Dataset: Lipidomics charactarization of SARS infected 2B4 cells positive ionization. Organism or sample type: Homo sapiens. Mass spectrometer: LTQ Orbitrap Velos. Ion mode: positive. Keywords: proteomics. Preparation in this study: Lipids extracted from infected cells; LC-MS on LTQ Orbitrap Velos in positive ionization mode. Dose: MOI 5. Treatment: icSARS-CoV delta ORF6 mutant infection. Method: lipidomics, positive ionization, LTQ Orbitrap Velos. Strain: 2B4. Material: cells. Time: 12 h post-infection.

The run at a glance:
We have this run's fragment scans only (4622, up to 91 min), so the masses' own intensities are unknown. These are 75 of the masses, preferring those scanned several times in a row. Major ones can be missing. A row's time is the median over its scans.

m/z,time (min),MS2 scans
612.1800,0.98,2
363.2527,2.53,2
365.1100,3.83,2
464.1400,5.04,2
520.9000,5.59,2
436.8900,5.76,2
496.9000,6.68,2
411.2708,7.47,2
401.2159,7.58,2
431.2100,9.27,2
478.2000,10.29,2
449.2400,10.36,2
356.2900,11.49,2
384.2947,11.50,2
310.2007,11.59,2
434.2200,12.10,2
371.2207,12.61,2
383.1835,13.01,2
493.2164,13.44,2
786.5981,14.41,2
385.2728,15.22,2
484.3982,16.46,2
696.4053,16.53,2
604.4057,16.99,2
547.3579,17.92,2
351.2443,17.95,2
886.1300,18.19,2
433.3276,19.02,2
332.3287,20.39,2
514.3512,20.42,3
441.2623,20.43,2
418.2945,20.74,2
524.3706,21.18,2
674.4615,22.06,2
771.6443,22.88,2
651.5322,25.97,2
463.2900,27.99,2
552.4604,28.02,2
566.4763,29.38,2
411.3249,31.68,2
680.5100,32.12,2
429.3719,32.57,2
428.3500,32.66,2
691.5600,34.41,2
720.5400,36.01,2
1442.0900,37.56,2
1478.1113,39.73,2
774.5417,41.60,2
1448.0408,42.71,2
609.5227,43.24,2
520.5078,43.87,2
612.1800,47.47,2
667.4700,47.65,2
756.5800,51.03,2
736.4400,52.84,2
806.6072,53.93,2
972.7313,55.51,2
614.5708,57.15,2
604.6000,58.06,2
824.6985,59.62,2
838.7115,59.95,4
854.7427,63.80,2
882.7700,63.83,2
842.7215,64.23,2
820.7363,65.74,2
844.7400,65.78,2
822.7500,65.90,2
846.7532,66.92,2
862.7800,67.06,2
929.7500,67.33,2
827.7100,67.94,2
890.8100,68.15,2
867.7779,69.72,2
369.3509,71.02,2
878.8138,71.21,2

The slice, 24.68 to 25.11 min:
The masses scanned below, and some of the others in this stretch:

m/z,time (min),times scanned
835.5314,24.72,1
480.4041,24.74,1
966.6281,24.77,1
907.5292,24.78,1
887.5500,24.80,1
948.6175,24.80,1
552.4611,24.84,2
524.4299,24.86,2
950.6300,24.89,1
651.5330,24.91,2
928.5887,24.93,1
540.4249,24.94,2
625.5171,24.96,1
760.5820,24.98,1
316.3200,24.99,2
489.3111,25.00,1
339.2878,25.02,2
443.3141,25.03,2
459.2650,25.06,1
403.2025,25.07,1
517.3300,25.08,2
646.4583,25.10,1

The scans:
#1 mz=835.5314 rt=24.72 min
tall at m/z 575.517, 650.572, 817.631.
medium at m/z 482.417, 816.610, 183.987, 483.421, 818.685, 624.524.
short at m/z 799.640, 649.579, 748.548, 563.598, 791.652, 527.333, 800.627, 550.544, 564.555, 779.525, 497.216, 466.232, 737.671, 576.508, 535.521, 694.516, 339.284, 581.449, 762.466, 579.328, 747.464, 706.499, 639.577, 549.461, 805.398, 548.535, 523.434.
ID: A weak lead: PI 34:2, C43H79O13P, [M+H]+.

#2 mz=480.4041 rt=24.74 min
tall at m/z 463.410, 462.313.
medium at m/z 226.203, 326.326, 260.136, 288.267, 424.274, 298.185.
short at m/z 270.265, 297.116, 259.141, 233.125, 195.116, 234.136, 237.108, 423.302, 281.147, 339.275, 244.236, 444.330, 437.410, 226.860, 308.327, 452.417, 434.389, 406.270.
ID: Ion formula probably C29H54NO4+. A better scan would help confirm this.

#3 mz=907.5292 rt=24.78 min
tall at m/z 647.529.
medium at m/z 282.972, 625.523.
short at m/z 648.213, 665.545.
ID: Likely the lipid PI 40:8 (C49H79O13P, [M+H]+). A better scan would help confirm this. Estimated probability 0.76.

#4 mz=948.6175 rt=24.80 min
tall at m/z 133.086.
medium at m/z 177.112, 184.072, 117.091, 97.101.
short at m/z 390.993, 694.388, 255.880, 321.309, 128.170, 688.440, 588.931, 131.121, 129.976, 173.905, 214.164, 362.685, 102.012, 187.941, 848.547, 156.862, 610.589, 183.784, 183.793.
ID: Fragments with one fitting formula: 133.086 C6H13O3+, 97.101 C7H13+.

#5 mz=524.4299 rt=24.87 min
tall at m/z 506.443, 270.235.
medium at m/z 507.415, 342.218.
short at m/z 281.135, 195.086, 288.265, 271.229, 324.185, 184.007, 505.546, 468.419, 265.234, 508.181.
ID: Ion formula probably C31H58NO5+. A better scan would help confirm this.

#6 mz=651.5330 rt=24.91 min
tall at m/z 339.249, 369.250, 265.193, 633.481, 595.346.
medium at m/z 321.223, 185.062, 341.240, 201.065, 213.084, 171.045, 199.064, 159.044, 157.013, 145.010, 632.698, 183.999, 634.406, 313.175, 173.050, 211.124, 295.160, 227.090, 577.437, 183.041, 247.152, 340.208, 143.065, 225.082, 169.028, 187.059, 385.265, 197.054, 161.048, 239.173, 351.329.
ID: Ion formula C43H71O4+; adduct and structure open. A better scan would help confirm this. Some main peaks are unassigned, so the spectrum may be mixed.

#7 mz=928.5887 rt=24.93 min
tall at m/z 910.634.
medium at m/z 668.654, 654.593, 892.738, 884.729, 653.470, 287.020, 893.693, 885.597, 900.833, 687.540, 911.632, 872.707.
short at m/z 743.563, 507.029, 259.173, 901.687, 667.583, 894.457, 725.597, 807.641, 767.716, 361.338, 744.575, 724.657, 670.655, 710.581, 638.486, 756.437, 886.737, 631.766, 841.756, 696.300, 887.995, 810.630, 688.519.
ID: Ion formula probably C49H87NO13P+. Some main peaks are unassigned, so the spectrum may be mixed.

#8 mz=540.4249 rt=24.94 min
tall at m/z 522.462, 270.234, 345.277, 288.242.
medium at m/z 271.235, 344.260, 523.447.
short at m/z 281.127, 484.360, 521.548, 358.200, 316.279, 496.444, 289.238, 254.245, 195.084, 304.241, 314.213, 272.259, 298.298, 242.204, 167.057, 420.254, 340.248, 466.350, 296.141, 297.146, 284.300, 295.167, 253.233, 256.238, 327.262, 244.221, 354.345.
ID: Ion formula probably C31H58NO6+.

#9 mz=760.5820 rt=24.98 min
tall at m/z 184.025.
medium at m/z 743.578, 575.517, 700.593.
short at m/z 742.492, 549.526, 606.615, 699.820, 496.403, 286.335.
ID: Ion formula probably C42H83NO8P+. A better scan would help confirm this.

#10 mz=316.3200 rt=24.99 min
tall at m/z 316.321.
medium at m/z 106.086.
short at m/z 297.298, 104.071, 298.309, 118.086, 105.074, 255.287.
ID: Ion formula C19H42NO2+; adduct and structure open. Estimated probability 0.99.
Assigned peaks: 104.071 = C4H10NO2+ | 106.086 = C4H12NO2+ | 118.086 = C5H12NO2+ | 298.309 = C19H40NO+ | 316.321 = precursor

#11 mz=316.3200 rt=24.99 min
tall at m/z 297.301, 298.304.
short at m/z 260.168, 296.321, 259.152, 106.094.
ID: Ion formula C19H42NO2+; adduct and structure open. A better scan would help confirm this. Estimated probability 0.97.
Chance of each structure for C19H38O2 [M+NH4]+: FA 19:0, CCCCCCCCCCCCCCCCCCC(=O)O (27%) | Methyl stearate, CCCCCCCCCCCCCCCCCC(=O)OC (7%) | none of these (66%)

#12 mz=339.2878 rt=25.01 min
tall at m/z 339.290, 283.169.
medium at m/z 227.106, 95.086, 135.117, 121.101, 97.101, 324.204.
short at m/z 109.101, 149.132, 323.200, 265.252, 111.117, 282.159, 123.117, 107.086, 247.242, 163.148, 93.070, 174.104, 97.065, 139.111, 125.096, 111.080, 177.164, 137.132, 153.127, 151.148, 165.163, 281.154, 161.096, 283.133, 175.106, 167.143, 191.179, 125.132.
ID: Ion formula C21H39O3+; adduct and structure open.

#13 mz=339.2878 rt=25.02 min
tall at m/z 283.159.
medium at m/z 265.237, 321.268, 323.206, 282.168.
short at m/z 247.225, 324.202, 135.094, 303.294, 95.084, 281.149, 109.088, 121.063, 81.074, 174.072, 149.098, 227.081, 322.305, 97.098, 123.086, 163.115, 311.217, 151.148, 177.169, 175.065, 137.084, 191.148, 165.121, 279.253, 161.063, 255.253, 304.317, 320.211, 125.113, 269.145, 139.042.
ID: Ion formula probably C21H39O3+. A better scan would help confirm this. Some main peaks are unassigned, so the spectrum may be mixed.

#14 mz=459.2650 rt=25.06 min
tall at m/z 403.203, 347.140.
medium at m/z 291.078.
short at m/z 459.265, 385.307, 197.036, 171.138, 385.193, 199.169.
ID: Ion formula probably C27H40O4P+. Estimated probability 0.54.
Assigned peaks: 291.078 = C15H16O4P+ | 347.140 = C19H24O4P+ | 403.203 = C23H32O4P+ | 459.265 = precursor

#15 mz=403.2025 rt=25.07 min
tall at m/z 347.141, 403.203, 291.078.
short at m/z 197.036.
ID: Ion formula probably C23H32O4P+. Estimated probability 0.60.
Chance of each structure for C23H31O4P [M+H]+: Cc1cc2c(c(C(C)(C)C)c1)OP(=O)(O)Oc1c(cc(C)cc1C(C)(C)C)C2 (31%) | none of these (69%)
Assigned peaks: 197.036 = C9H10O3P+ | 291.078 = C15H16O4P+ | 347.141 = C19H24O4P+ | 403.203 = precursor

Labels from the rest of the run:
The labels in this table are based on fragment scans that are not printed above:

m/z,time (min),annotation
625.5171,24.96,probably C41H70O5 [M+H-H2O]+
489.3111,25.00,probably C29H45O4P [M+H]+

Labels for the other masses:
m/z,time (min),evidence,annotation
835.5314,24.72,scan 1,"tentatively PI 34:2, C43H79O13P [M+H]+"
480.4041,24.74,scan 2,tentatively C29H54NO4+
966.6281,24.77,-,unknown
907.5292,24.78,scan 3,"likely PI 40:8, C49H79O13P [M+H]+"
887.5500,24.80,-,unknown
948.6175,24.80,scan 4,unknown
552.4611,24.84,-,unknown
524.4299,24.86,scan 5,tentatively C31H58NO5+
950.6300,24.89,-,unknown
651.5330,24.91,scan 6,probably C43H71O4+ (the spectrum may be mixed)
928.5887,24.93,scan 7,tentatively C49H87NO13P+ (the spectrum may be mixed)
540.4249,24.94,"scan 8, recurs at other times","tentatively C31H58NO6+ (perhaps background, or a peak's tail)"
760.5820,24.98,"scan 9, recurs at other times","tentatively C42H83NO8P+ (perhaps background, or a peak's tail)"
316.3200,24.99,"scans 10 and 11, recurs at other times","C19H42NO2+ (perhaps background, or a peak's tail)"
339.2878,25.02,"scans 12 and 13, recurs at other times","probably C21H39O3+ (perhaps background, or a peak's tail)"
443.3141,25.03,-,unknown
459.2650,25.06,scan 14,tentatively C27H40O4P+
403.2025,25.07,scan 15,tentatively C23H32O4P+
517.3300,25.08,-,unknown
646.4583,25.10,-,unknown